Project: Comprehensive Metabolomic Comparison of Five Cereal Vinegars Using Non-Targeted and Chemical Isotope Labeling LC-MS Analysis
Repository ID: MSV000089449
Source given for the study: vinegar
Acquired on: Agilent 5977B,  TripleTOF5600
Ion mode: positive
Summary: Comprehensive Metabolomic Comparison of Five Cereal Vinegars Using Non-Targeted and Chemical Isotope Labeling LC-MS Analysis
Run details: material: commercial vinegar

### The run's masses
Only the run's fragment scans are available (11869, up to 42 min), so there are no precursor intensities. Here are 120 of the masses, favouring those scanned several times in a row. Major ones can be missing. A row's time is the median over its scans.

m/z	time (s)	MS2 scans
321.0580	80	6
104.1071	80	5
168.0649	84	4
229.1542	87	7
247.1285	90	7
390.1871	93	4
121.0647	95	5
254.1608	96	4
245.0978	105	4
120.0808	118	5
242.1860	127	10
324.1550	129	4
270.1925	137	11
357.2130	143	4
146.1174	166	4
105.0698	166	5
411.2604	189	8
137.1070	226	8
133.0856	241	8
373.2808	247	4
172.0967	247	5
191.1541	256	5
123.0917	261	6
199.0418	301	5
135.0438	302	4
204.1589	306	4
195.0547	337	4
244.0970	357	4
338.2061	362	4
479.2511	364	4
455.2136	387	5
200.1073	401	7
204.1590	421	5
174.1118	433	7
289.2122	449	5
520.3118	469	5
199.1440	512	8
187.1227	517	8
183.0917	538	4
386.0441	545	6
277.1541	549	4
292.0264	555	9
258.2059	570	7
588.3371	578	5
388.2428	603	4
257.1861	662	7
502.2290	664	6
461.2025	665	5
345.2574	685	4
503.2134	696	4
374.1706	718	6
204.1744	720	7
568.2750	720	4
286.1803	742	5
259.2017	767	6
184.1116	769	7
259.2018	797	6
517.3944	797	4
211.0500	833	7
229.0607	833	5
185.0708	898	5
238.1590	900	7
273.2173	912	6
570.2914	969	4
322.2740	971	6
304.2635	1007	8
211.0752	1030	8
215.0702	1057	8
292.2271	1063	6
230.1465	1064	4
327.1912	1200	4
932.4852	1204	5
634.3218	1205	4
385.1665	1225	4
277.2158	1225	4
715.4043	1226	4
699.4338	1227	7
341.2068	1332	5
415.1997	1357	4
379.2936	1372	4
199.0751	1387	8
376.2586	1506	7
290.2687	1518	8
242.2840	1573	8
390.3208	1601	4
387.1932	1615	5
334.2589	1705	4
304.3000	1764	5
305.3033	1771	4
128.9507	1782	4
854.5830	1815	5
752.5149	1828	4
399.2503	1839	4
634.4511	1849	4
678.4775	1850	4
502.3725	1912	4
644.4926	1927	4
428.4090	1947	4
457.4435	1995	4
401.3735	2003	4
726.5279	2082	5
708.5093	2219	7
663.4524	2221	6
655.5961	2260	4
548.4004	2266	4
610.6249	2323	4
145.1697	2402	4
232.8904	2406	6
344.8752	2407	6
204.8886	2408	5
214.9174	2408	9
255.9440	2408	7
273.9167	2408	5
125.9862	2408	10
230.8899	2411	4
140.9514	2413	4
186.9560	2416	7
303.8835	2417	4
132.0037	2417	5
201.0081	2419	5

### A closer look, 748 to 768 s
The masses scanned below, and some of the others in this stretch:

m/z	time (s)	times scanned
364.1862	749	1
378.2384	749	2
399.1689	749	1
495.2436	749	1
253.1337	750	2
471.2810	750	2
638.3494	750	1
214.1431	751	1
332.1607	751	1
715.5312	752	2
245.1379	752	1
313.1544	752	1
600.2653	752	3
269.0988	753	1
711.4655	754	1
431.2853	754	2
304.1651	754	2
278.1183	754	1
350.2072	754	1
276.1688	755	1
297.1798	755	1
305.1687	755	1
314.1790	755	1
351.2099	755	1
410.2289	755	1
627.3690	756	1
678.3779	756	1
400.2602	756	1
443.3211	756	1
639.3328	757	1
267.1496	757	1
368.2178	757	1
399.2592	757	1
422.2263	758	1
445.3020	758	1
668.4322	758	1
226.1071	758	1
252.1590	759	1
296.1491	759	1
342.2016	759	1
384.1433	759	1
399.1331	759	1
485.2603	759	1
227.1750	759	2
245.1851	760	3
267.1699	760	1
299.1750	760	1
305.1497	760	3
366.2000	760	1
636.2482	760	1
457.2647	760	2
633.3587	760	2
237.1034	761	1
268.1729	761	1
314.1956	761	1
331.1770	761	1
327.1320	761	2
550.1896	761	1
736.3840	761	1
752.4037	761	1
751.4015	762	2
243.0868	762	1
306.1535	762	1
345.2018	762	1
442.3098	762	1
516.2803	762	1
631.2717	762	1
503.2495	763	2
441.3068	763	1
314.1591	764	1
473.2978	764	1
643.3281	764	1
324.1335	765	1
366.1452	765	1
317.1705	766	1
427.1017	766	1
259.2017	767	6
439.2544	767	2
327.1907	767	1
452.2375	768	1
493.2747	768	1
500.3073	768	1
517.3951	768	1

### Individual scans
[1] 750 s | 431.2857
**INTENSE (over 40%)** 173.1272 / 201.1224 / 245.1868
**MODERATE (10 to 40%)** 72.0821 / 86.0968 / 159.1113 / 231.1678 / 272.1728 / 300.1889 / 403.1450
Ion formula probably C20H39N4O6+.
Peak assignments:
- 72.0821 C4H10N+
- 86.0968 C5H12N+
- 173.1272 C8H17N2O2+
- 201.1224 C9H17N2O3+
- 245.1868 C12H25N2O3+

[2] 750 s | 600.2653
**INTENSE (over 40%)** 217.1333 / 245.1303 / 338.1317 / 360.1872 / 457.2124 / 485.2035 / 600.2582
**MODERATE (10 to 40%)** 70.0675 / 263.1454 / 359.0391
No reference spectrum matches. No formula scored well.

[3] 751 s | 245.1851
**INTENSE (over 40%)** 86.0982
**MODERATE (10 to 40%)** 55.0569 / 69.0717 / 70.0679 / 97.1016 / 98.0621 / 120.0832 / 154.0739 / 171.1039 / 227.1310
Likely formula C12H24N2O3 ([M+H]+, ion C12H25N2O3+). Much of the strong signal is not assigned to this ion.

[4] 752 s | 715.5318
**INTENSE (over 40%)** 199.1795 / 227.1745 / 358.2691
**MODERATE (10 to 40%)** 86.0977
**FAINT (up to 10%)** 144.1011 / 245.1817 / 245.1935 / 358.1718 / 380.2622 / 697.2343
The ion is C36H71N6O8+.
Peak assignments:
- 86.0977 C5H12N+
- 227.1745 C12H23N2O2+
- 358.2691 C18H36N3O4+

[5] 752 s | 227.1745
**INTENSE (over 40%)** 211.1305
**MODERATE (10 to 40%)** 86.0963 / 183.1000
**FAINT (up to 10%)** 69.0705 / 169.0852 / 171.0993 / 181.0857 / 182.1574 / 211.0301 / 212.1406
Ion formula probably C12H23N2O2+. Another ion of the same compound would help confirm this. Much of the strong signal is not assigned to this ion.

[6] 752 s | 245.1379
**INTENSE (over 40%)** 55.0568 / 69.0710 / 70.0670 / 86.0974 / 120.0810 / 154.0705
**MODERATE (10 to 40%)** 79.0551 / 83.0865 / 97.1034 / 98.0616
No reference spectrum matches. No formula scored well. Neutral losses: C6H10O5 to 83.0865. Small ions: 120.0810 C8H10N+, 86.0974 C5H12N+, 83.0865 C6H11+, 79.0551 C6H7+, 69.0710 C5H9+. Commonly read as 120.0810 (phenylalanine immonium), 86.0974 (leucine or isoleucine immonium), though other structures fit.

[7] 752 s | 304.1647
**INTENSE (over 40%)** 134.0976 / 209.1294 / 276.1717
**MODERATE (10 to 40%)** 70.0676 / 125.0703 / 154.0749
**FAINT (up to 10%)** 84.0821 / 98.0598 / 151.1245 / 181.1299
Likely formula C16H21N3O3 ([M+H]+, ion C16H22N3O3+). This scan alone may not settle the call.
Peak assignments:
- 84.0821 C5H10N+
- 98.0598 C5H8NO+
- 125.0703 C6H9N2O+
- 134.0976 C9H12N+
- 209.1294 C11H17N2O2+ (loss of C5H5NO)
- 276.1717 C15H22N3O2+ (loss of CO)

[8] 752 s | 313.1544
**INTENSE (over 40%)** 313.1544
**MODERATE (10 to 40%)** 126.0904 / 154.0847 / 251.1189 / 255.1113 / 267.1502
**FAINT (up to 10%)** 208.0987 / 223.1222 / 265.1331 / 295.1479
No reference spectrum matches. No formula scored well. Neutral losses: CH2O2 to 267.1502.

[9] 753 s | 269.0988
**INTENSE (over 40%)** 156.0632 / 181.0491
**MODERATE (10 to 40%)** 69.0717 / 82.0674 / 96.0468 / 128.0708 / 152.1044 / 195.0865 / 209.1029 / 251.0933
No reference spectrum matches. No formula scored well.

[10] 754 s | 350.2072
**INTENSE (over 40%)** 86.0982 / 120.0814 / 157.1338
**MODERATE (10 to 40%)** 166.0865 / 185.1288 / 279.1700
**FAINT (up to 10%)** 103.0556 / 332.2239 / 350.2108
The ion is C18H28N3O4+. Likely class: Polypeptides.
Peak assignments:
- 120.0814 C8H10N+
- 157.1338 C8H17N2O+
- 166.0865 C9H12NO2+
- 185.1288 C9H17N2O2+
- 279.1700 C15H23N2O3+ (loss of C3H5NO)
- 350.2108 precursor

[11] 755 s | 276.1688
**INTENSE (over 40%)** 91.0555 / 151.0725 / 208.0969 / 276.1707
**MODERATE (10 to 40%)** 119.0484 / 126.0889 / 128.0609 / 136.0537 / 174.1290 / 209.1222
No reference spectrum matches. No formula scored well. Small ions: 91.0555 C7H7+. Commonly read as 91.0555 (benzyl or tropylium), though other structures fit.

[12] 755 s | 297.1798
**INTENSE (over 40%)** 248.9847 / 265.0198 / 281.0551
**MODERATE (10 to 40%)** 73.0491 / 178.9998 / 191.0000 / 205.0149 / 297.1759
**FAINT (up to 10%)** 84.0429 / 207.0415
Likely siloxane background ion.

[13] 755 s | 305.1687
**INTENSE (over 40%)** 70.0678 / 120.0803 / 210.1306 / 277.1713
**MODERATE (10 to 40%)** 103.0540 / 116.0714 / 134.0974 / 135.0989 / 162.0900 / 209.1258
Ion formula probably C16H22N3O3+. The selected precursor is its M+1 isotope peak.

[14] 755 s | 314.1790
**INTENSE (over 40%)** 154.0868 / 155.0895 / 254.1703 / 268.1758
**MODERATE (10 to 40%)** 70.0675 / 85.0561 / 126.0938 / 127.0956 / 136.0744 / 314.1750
Ion formula probably C15H25N2O5+. The selected precursor is its M+1 isotope peak.

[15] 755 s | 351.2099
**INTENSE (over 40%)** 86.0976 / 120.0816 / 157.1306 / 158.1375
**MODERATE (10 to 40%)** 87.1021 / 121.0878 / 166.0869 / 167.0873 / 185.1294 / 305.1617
The ion is C18H28N3O4+. The selected precursor is its M+1 isotope peak.

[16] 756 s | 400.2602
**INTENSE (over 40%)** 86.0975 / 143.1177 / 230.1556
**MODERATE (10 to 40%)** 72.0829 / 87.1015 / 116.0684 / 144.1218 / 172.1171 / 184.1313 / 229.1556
Ion formula probably C19H35N4O5+. The selected precursor is its M+1 isotope peak.

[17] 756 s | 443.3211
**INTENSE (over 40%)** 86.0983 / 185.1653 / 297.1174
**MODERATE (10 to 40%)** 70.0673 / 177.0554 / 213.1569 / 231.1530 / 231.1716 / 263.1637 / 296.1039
Ion formula probably C22H43N4O5+. Much of the strong signal is not assigned to this ion.

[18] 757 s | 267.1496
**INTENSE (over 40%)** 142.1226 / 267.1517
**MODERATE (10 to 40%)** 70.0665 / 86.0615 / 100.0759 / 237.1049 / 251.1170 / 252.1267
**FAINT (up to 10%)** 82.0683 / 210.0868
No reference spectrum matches. Ranked ion formulas (unconfirmed): C17H19N2O+, score 0.76. The first would be C17H18N2O as [M+H]+. If C17H19N2O+: assigned ions: 251.1170 C16H15N2O+, 100.0759 C5H10NO+, 70.0665 C4H8N+.

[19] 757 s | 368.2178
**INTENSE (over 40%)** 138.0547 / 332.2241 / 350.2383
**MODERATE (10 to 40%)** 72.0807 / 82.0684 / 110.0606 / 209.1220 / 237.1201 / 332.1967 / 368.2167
Ion formula probably C18H30N3O5+. Another ion of the same compound would help confirm this.

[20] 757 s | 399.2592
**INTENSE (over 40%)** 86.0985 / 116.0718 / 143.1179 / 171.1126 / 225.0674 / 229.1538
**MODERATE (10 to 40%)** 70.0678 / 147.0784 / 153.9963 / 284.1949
[M+H]+ of C19H34N4O5; a weak lead is Ile-Gly-Leu-Pro, CCC(C)C(N)C(=O)NCC(=O)NC(CC(C)C)C(=O)N1CCCC1C(=O)O or something close to it.
Peak assignments:
- 116.0718 C5H10NO2+
- 143.1179 C7H15N2O+
- 171.1126 C8H15N2O2+
- 229.1538 C11H21N2O3+
- 284.1949 C14H26N3O3+

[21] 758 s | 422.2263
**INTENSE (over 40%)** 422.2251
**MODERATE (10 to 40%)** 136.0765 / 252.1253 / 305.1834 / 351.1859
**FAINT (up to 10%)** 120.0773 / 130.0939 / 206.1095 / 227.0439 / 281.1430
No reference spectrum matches. No formula scored well. Small ions: 136.0765 C8H10NO+. Commonly read as 136.0765 (tyrosine immonium), though other structures fit.

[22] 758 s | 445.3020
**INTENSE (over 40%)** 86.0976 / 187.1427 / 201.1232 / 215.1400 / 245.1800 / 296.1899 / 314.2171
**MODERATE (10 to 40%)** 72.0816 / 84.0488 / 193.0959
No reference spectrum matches. No formula scored well. Small ions: 86.0976 C5H12N+, 72.0816 C4H10N+. Commonly read as 86.0976 (leucine or isoleucine immonium), though other structures fit.

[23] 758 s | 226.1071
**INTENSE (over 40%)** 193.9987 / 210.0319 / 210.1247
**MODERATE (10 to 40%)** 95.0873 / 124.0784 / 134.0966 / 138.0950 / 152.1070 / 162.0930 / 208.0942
Likely formula C11H15NO4 ([M+H]+, ion C11H16NO4+). Much of the strong signal is not assigned to this ion.

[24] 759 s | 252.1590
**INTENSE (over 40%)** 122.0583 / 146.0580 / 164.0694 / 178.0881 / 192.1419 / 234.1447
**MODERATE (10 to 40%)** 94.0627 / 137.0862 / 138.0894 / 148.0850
Likely formula C14H21NO3 ([M+H]+, ion C14H22NO3+). Much of the strong signal is not assigned to this ion.

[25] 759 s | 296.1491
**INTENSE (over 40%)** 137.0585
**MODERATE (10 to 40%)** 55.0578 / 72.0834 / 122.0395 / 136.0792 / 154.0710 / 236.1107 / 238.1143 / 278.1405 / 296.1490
Likely formula C15H21NO5 ([M+H]+, ion C15H22NO5+).

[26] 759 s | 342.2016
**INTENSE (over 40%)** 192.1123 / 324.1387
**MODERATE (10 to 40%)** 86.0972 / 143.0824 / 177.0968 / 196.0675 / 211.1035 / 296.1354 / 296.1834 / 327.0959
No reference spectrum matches. No formula scored well. Small ions: 86.0972 C5H12N+. Commonly read as 86.0972 (leucine or isoleucine immonium), though other structures fit.

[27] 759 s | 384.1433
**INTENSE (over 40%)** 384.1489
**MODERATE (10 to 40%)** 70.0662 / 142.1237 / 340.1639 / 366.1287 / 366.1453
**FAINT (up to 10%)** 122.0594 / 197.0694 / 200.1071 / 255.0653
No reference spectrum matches. No formula scored well. Small ions: 142.1237 C8H16NO+, 70.0662 C4H8N+. Commonly read as 70.0662 (proline immonium), though other structures fit.

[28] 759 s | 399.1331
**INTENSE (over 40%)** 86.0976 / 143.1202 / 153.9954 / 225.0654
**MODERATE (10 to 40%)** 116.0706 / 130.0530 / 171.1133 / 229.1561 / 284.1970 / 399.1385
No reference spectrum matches. No formula scored well. Small ions: 116.0706 C5H10NO2+, 86.0976 C5H12N+. Commonly read as 86.0976 (leucine or isoleucine immonium), though other structures fit.

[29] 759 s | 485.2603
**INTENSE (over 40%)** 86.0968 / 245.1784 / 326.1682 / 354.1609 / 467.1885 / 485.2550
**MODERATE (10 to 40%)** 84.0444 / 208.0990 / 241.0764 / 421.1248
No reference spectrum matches. No formula scored well. Small ions: 86.0968 C5H12N+, 84.0444 C4H6NO+. Commonly read as 86.0968 (leucine or isoleucine immonium), 84.0444 (glutamate or glutamine fragment), though other structures fit.

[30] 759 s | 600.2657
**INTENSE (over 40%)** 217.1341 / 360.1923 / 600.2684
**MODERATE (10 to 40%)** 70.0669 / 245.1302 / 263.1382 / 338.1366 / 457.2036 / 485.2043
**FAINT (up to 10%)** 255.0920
Likely formula C29H37N5O9 ([M+H]+, ion C29H38N5O9+).
Peak assignments:
- 217.1341 C13H17N2O+
- 245.1302 C14H17N2O2+
- 263.1382 C14H19N2O3+
- 360.1923 C19H26N3O4+
- 485.2043 C24H29N4O7+
- 600.2684 precursor
Chance of each structure for C29H37N5O9 [M+H]+:
- 0.13 O=C(O)CCC(NC(=O)C1CCC(=O)N1)C(=O)N1CCCC1C(=O)NC(Cc1ccccc1)C(=O)N1CCCC1C(=O)O (in silico)
- 0.87 other

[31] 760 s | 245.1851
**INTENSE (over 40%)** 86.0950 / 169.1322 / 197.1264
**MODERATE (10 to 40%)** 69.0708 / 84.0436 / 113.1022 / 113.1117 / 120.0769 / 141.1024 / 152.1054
The ion is C12H25N2O3+. This scan alone may not settle the call.

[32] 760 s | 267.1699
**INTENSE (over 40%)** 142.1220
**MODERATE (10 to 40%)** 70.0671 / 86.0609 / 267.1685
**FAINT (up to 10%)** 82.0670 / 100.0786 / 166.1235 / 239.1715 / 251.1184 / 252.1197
Likely formula C14H22N2O3 ([M+H]+, ion C14H23N2O3+). Likely class: Carboxylic acids and derivatives.
Peak assignments:
- 86.0609 C4H8NO+
- 142.1220 C8H16NO+
- 166.1235 C10H16NO+
- 267.1685 precursor

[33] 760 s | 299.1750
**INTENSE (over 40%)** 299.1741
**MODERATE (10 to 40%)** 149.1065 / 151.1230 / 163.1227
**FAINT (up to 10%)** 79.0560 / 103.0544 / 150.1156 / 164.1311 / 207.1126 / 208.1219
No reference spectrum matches. Ranked ion formulas (unconfirmed): C18H23N2O2+, score 0.79. The first would be C18H22N2O2 as [M+H]+. If C18H23N2O2+: fragment formulas: 207.1126 C11H15N2O2+, 163.1227 C10H15N2+, 151.1230 C9H15N2+, 149.1065 C9H13N2+, 103.0544 C8H7+.

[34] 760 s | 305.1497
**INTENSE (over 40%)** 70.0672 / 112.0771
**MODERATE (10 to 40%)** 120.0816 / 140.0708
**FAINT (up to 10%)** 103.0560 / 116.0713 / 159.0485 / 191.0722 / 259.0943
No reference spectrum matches. No formula scored well. Small ions: 120.0816 C8H10N+, 116.0713 C5H10NO2+. Commonly read as 120.0816 (phenylalanine immonium), though other structures fit.

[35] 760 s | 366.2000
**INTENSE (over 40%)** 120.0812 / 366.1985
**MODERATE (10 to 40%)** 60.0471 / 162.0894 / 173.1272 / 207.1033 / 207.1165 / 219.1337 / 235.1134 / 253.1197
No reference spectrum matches. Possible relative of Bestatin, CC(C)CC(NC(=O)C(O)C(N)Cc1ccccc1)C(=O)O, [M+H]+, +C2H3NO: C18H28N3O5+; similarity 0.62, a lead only. No formula scored well. Small ions: 120.0812 C8H10N+. Commonly read as 120.0812 (phenylalanine immonium), though other structures fit.

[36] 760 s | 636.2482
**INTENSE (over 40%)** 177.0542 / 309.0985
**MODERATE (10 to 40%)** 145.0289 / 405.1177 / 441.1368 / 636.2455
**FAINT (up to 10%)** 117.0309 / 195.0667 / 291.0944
Likely formula C27H38O16 ([M+NH4]+, ion C27H42NO16+).
Peak assignments:
- 145.0289 C9H5O2+
- 177.0542 C10H9O3+
- 309.0985 C15H17O7+
- 441.1368 C20H25O11+
- 636.2455 precursor

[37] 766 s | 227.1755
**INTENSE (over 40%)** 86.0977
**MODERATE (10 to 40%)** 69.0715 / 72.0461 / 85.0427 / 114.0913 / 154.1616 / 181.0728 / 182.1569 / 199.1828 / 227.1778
The ion is C12H23N2O2+. Another ion of the same compound would help confirm this.

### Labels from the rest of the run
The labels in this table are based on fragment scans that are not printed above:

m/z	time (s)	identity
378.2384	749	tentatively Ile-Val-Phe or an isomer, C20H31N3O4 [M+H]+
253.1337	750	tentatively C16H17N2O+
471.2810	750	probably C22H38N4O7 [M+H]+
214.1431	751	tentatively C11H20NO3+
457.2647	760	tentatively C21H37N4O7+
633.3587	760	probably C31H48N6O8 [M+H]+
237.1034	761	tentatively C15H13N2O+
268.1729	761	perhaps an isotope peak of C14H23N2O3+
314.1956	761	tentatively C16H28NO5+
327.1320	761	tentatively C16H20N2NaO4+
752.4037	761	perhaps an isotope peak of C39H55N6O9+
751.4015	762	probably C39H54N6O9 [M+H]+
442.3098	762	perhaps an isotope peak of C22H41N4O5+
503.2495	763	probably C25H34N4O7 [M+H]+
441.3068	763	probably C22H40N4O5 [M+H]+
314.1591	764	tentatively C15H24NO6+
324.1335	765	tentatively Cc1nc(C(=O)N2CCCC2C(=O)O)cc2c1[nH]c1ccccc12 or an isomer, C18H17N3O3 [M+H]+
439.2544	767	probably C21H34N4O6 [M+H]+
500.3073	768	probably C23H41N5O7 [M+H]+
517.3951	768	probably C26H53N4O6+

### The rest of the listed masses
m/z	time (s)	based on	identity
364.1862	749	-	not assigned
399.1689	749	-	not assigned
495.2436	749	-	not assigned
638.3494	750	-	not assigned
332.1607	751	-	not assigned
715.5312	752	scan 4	C36H71N6O8+
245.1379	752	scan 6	not assigned
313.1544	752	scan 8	not assigned
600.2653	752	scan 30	probably C29H37N5O9 [M+H]+
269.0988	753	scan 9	not assigned
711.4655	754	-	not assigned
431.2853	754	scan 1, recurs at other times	tentatively C20H39N4O6+ (perhaps background, or a peak's tail)
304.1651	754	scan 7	probably C16H21N3O3 [M+H]+
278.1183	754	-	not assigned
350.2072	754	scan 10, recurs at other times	C18H28N3O4+ (perhaps background, or a peak's tail)
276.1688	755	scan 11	not assigned
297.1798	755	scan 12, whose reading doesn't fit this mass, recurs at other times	not assigned (perhaps background, or a peak's tail)
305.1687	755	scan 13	perhaps an isotope peak of C16H22N3O3+
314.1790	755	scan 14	perhaps an isotope peak of C15H25N2O5+
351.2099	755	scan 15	perhaps an isotope peak of C18H28N3O4+
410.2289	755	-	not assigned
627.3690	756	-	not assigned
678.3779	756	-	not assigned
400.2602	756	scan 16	perhaps an isotope peak of C19H35N4O5+
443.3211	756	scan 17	tentatively C22H43N4O5+ (the spectrum may be mixed)
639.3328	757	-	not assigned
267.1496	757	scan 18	not assigned
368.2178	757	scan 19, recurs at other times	tentatively C18H30N3O5+ (perhaps background, or a peak's tail)
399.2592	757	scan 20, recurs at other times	tentatively Ile-Gly-Leu-Pro or an isomer, C19H34N4O5 [M+H]+ (perhaps background, or a peak's tail)
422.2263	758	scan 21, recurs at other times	not assigned (perhaps background, or a peak's tail)
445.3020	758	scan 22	not assigned
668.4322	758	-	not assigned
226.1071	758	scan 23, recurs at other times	probably C11H15NO4 [M+H]+ (the spectrum may be mixed) (perhaps background, or a peak's tail)
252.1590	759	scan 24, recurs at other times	probably C14H21NO3 [M+H]+ (the spectrum may be mixed) (perhaps background, or a peak's tail)
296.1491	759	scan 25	probably C15H21NO5 [M+H]+
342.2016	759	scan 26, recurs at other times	not assigned (perhaps background, or a peak's tail)
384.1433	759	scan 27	not assigned
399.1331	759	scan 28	not assigned
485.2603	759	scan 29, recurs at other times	not assigned (perhaps background, or a peak's tail)
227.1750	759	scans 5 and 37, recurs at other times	tentatively C12H23N2O2+ (the spectrum may be mixed) (perhaps background, or a peak's tail)
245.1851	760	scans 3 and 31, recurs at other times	probably C12H24N2O3 [M+H]+ (the spectrum may be mixed) (perhaps background, or a peak's tail)
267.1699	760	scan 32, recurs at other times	probably C14H22N2O3 [M+H]+ (perhaps background, or a peak's tail)
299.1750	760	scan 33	not assigned
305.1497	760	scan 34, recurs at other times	not assigned (perhaps background, or a peak's tail)
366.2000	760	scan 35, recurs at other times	not assigned (perhaps background, or a peak's tail)
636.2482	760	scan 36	probably C27H38O16 [M+NH4]+
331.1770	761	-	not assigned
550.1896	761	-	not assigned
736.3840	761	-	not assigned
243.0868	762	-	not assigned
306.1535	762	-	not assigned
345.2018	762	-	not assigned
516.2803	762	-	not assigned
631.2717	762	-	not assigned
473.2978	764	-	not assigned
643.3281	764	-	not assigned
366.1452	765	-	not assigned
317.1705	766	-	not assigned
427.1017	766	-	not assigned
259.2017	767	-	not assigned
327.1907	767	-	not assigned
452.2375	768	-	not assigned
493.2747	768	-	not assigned